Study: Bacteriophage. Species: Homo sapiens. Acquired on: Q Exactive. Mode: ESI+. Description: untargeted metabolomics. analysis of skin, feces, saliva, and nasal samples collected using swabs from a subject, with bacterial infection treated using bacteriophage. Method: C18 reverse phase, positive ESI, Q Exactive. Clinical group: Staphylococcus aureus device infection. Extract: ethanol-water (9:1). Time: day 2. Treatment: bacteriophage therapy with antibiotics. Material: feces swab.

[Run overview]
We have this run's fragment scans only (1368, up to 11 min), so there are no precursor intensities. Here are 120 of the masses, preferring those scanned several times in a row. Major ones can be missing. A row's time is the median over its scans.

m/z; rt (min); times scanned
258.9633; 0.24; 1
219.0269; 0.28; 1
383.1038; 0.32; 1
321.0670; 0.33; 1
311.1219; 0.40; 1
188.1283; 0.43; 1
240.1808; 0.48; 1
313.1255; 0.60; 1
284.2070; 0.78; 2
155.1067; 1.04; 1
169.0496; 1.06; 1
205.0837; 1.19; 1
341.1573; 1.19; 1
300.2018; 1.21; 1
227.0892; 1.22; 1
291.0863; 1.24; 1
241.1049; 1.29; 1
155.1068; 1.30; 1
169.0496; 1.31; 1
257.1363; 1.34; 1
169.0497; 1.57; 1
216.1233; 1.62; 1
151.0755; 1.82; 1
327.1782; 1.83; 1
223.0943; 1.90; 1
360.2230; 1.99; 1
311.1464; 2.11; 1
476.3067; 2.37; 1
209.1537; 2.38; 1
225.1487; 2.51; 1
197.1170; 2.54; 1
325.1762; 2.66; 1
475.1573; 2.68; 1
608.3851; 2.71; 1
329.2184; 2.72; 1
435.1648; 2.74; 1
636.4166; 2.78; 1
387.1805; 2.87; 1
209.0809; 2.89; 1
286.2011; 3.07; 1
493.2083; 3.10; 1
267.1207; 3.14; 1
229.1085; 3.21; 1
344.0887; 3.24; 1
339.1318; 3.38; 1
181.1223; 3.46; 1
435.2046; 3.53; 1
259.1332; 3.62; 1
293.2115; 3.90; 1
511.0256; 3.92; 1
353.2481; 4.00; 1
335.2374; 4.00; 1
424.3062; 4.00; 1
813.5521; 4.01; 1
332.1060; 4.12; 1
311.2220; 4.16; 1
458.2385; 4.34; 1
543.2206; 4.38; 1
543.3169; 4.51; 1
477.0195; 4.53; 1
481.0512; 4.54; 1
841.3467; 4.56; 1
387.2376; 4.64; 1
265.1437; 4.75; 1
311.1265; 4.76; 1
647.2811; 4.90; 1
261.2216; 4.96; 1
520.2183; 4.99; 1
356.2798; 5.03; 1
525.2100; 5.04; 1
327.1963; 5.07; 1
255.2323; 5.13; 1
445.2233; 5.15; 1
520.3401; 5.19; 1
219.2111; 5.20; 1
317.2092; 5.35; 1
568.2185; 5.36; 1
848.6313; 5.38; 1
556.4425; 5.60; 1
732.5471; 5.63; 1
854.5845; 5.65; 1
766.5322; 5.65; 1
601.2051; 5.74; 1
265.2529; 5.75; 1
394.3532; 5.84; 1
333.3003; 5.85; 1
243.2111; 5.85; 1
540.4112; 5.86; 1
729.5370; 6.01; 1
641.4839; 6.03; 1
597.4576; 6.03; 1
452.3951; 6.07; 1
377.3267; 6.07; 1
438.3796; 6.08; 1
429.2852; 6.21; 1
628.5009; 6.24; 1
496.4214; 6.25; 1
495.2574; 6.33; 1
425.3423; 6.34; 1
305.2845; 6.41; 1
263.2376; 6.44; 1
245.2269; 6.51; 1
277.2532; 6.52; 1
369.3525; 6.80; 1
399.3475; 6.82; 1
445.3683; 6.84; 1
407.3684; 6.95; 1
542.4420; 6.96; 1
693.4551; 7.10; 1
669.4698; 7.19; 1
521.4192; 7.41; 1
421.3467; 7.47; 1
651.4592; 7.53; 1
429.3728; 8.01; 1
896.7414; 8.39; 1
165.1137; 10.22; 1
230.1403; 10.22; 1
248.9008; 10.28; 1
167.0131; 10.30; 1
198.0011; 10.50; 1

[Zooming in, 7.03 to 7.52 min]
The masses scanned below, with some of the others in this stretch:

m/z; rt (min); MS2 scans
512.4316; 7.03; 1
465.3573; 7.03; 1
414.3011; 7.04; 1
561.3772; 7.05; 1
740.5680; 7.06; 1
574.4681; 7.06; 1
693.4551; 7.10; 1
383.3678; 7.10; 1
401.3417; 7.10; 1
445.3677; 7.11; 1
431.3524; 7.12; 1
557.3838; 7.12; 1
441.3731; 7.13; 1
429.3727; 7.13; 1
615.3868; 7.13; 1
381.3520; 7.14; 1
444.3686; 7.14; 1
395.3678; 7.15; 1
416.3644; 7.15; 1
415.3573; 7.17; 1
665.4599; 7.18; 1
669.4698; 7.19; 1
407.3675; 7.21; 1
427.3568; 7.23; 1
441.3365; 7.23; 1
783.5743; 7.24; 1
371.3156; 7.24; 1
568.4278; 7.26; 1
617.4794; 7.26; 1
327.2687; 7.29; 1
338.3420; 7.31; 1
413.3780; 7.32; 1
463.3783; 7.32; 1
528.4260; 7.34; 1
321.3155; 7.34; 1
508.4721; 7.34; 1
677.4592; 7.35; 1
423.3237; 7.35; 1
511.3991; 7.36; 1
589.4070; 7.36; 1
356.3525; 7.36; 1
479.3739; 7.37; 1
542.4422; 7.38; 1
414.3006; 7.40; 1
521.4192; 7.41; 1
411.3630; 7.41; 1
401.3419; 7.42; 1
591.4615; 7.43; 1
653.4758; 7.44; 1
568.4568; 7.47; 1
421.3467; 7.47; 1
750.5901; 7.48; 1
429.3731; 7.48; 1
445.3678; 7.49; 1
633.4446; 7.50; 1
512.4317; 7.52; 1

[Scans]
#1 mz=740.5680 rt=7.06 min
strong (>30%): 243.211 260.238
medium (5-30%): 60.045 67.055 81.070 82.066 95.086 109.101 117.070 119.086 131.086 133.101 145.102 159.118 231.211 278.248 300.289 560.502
Tentatively the lipid HexCer 36:3;O3 (C42H77NO9, [M+H]+).

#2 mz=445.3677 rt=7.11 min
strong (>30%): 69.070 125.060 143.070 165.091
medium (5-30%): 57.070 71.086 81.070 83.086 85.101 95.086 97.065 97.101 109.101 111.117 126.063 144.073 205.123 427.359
Ion formula C29H49O3+; adduct and structure open. Likely class: Prenol lipids.

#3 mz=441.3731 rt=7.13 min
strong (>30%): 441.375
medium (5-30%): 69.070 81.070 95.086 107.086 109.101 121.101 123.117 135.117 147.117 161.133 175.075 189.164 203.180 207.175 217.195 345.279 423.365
Fragment formulas: 345.279 C23H37O2+, 203.180 C15H23+, 175.075 C11H11O2+, 109.101 C8H13+, 107.086 C8H11+, 95.086 C7H11+. Ion formula C30H49O2+; adduct and structure open. Likely class: Prenol lipids.

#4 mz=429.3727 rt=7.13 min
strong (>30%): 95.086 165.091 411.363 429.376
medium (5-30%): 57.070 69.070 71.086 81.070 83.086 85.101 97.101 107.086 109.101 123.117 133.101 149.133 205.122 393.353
Ion C29H49O2+, likely [M+H]+ of C29H48O2; structure open. Likely class: Steroids and steroid derivatives.
Possible structures for C29H48O2 [M+H]+ (probability):
Stigmastane-3,6-dione, CCC(CCC(C)C1CCC2C3CC(=O)C4CC(=O)CCC4(C)C3CCC12C)C(C)C (39%)
1alpha-Hydroxyvitamin D5, C=C1C(=CC=C2CCCC3(C)C2CCC3C(C)CCC(CC)C(C)C)CC(O)CC1O (15%)
CCC(CCC(C)C1CCC2C3C(=O)C=C4CC(O)CCC4(C)C3CCC12C)C(C)C (11%)
CCC(CCC(C)C1CCC2C3C(=O)C(=O)C4CCCCC4(C)C3CCC12C)C(C)C (4%)
C=C(C)C(CC)CCC(C)C1CCC2C3CC=C4C(O)C(O)CCC4(C)C3CCC12C (3%)
other (28%)

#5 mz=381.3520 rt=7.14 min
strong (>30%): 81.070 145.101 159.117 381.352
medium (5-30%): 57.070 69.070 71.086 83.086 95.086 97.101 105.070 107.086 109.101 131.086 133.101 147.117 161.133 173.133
Ion formula C28H45+; adduct and structure open. Likely class: Steroids and steroid derivatives.

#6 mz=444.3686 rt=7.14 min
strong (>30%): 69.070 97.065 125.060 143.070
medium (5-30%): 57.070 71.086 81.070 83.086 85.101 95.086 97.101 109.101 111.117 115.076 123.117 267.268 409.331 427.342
Ion C25H50NO5+, likely [M+NH4]+ of C25H46O5; structure open. Likely class: Fatty Acyls.

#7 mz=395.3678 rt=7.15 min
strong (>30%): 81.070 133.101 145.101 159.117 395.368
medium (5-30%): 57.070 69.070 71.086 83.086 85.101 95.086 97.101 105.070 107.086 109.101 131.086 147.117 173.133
Peaks explained: 159.117 C12H15+, 145.101 C11H13+, 81.070 C6H9+. Ion formula C29H47+; adduct and structure open. Likely class: Steroids and steroid derivatives.

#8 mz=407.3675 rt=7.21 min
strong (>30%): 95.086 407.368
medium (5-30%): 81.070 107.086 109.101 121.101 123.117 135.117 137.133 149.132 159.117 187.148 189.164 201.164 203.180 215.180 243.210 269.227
Peaks explained: 123.117 C9H15+, 121.101 C9H13+, 109.101 C8H13+, 95.086 C7H11+. Ion formula C30H47+; adduct and structure open.

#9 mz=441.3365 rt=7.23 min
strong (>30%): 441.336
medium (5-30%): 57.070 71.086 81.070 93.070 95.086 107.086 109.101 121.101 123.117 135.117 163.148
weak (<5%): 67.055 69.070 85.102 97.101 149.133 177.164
Tentative composition C29H45O3+. A better scan would help confirm this.

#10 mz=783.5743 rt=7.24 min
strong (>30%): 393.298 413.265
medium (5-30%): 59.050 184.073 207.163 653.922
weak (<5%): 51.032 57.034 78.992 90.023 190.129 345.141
Ion C46H80NaO8+, likely [M+Na]+ of C46H80O8; structure open.

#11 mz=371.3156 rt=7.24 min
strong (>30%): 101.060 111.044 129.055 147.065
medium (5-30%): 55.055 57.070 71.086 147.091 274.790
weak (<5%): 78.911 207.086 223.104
Di(2-ethylhexyl) adipate, C22H42O4, [M+H]+, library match (level 2). SMILES CCCCC(CC)COC(=O)CCCCC(=O)OCC(CC)CCCC. Compound class: Lipids and lipid-like molecules / Fatty Acyls.

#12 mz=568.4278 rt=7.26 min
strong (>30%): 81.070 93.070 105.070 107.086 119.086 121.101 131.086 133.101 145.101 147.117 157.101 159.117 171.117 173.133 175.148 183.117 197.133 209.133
Tentative formulas, best first: C36H59NO2P+, score 0.14. Low-mass fragments fit 159.117 C12H15+, 145.101 C11H13+, 133.101 C10H13+, 119.086 C9H11+, 107.086 C8H11+.

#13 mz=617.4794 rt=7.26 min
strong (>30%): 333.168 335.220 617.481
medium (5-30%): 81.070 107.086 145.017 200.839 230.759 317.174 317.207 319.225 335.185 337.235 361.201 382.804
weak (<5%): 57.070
Low-mass fragments fit 107.086 C8H11+, 81.070 C6H9+, 57.070 C4H9+.

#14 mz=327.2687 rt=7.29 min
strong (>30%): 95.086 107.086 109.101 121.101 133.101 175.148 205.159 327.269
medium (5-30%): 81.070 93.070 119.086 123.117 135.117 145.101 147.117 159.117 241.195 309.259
Ion formula C23H35O+; adduct and structure open.

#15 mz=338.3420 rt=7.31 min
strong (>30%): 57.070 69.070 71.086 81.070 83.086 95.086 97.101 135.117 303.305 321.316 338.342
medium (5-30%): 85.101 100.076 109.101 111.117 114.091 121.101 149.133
Ion formula C22H44NO+; adduct and structure open. Likely class: Fatty Acyls.

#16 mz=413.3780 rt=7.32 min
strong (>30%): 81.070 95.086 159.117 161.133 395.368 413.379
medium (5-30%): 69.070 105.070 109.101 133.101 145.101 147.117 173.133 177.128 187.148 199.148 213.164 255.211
Fragment formulas: 395.368 C29H47+, 159.117 C12H15+. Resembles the [M+H-H2O]+ spectrum of 7alpha-Hydroxycholesterol (CC(C)CCCC(C)C1CCC2C3C(O)C=C4CC(O)CCC4(C)C3CCC12C, m/z 385.3465); the precursor differs by +C2H4. That gives C29H49O+.

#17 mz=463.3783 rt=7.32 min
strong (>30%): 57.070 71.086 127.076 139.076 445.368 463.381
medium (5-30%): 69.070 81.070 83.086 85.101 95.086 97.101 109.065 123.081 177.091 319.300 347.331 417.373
Ion formula C29H51O4+; adduct and structure open.

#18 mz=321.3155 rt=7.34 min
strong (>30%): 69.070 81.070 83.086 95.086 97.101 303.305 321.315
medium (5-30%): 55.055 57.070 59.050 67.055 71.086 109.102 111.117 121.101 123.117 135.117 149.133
Ion formula C22H41O+; adduct and structure open. Likely class: Fatty Acyls.

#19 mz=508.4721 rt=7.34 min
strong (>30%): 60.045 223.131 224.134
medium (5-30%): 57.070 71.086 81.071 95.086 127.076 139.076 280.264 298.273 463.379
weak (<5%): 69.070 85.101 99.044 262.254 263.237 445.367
Low-mass fragments fit 127.076 C7H11O2+, 95.086 C7H11+, 71.086 C5H11+, 60.045 C2H6NO+, 57.070 C4H9+.

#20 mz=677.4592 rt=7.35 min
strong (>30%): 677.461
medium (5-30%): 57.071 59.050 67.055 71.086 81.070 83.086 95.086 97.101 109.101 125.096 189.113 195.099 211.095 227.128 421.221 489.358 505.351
Ion C37H66NaO9+, likely [M+Na]+ of C37H66O9; structure open.

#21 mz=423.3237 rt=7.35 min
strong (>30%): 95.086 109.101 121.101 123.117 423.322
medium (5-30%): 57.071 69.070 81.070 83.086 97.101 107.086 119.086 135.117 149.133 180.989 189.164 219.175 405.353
Tentative formulas, best first: C22H48O5P+, score 0.13; C24H43N2O4+, score 0.11. Low-mass fragments fit 123.117 C9H15+, 121.101 C9H13+, 109.101 C8H13+, 95.086 C7H11+, 81.070 C6H9+.

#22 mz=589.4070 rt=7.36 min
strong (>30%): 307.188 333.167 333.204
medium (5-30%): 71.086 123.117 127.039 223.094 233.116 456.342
Low-mass fragments fit 123.117 C9H15+, 71.086 C5H11+.

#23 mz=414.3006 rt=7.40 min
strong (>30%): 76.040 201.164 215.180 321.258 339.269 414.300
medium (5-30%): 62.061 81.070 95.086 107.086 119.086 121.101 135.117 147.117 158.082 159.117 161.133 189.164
Glycoursodeoxycholic acid, C26H43NO5, [M+H-2H2O]+, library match (level 2). SMILES CC(CCC(=O)NCC(=O)O)C1CCC2C3C(O)CC4CC(O)CCC4(C)C3CCC12C Stereochemistry is not determined. Class: Lipids and lipid-like molecules / Steroids and steroid derivatives.

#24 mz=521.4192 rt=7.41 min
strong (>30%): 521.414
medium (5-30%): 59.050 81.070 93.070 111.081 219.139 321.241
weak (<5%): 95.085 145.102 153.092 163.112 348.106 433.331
Low-mass fragments fit 111.081 C7H11O+, 95.085 C7H11+, 93.070 C7H9+, 81.070 C6H9+, 59.050 C3H7O+.

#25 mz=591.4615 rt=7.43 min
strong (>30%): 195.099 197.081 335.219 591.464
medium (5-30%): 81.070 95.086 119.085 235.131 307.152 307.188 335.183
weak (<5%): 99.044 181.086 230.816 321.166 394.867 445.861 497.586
Low-mass fragments fit 119.085 C9H11+, 95.086 C7H11+, 81.070 C6H9+.

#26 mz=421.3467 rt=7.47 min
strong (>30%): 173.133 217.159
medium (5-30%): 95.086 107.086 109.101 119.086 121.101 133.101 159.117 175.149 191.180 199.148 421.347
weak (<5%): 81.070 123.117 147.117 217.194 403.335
Fragments: 217.159 C15H21O+, 173.133 C13H17+. Ion formula C30H45O+; adduct and structure open.

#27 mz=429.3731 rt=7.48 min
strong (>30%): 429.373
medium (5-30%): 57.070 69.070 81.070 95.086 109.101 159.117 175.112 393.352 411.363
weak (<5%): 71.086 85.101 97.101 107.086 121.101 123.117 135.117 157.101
[M+H]+ of C29H48O2; a weak lead is CCC(CCC(C)C1CCC2C3C(=O)C=C4CC(O)CCC4(C)C3CCC12C)C(C)C or something close to it. Likely class: Steroids and steroid derivatives.
Possible structures for C29H48O2 [M+H]+ (probability):
CCC(CCC(C)C1CCC2C3C(=O)C=C4CC(O)CCC4(C)C3CCC12C)C(C)C (38%)
Stigmastane-3,6-dione, CCC(CCC(C)C1CCC2C3CC(=O)C4CC(=O)CCC4(C)C3CCC12C)C(C)C (8%)
CCC(CCC(C)C1CCC2C3C(C=O)=C4CC(O)CCC4(C)C3CCC12C)C(C)C (4%)
CCC(CCC(C)C1CCC2C3C(=O)C(=O)C4CCCCC4(C)C3CCC12C)C(C)C (3%)
other (47%)

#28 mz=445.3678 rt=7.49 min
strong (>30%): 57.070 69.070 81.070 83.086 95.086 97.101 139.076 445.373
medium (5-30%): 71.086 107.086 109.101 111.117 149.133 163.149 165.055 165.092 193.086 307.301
Fragment formulas: 139.076 C8H11O2+, 69.070 C5H9+. Ion formula C29H49O3+; adduct and structure open.
Possible structures for C29H48O3 [M+H]+ (probability):
Cc1c(C)c2c(c(C=O)c1O)CCC(C)(CCCC(C)CCCC(C)CCCC(C)C)O2 (8%)
CC(=CCC1=C(C)C(=O)C2(C)OC2(C)C1=O)CCCC(C)CCCC(C)CCCC(C)C (4%)
other (88%)

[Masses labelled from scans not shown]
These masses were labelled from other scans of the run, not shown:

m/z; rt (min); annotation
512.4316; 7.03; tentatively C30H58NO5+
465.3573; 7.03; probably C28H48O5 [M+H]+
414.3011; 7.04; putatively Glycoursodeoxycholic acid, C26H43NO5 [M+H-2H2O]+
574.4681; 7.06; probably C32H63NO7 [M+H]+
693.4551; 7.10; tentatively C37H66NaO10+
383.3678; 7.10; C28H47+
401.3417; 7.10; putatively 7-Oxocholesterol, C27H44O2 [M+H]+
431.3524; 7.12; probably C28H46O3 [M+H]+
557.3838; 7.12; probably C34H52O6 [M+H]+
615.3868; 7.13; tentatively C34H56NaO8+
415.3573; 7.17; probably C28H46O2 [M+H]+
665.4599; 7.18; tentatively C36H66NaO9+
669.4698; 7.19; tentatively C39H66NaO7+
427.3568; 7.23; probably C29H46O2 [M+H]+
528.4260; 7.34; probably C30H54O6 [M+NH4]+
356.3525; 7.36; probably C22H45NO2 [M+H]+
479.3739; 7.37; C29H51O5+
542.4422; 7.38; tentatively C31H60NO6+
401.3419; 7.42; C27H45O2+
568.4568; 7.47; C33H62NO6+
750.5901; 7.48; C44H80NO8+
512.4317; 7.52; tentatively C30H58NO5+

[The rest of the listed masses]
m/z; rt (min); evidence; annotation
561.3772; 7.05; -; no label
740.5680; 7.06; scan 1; tentatively HexCer 36:3;O3, C42H77NO9 [M+H]+
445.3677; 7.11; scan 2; C29H49O3+
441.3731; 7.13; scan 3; C30H49O2+
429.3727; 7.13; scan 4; probably C29H48O2 [M+H]+
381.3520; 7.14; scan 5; C28H45+
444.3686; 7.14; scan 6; probably C25H46O5 [M+NH4]+
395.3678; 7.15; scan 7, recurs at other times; C29H47+ (perhaps background, or a peak's tail)
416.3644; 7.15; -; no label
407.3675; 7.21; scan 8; C30H47+
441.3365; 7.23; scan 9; tentatively C29H45O3+
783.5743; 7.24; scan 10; probably C46H80O8 [M+Na]+
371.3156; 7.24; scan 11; putatively Di(2-ethylhexyl) adipate, C22H42O4 [M+H]+, usually a lab contaminant
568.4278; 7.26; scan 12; no label
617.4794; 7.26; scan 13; no label
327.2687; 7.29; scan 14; C23H35O+
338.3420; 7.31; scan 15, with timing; probably [M+H-H2O]+ of the molecule that gives 356.3525 (C22H45NO2)
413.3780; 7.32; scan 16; C29H49O+
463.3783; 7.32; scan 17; C29H51O4+
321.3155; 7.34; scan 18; C22H41O+
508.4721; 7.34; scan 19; no label
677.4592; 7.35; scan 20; probably C37H66O9 [M+Na]+
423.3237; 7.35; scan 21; no label
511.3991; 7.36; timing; probably [M+H]+ of the molecule that gives 528.4260 (C30H54O6)
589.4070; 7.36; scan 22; no label
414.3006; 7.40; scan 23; putatively Glycoursodeoxycholic acid, C26H43NO5 [M+H-2H2O]+
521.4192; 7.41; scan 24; no label
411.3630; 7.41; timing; probably [M+H-H2O]+ of the molecule that gives 429.3731 (C29H48O2)
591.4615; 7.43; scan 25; no label
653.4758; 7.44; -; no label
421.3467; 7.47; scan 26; C30H45O+
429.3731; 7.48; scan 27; tentatively CCC(CCC(C)C1CCC2C3C(=O)C=C4CC(O)CCC4(C)C3CCC12C)C(C)C or an isomer, C29H48O2 [M+H]+
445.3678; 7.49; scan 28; C29H49O3+
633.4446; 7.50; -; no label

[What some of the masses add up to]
- At 7.34 min, 2 masses probably come from one molecule, C30H54O6: 528.4260 [M+NH4]+ and 511.3991 [M+H]+.
- At 7.36 min, 2 masses probably come from one molecule, C22H45NO2: 356.3525 [M+H]+ and 338.3420 [M+H-H2O]+.
- At 7.48 min, 2 masses probably come from one molecule, tentatively CCC(CCC(C)C1CCC2C3C(=O)C=C4CC(O)CCC4(C)C3CCC12C)C(C)C or an isomer (C29H48O2): 429.3731 [M+H]+ and 411.3630 [M+H-H2O]+.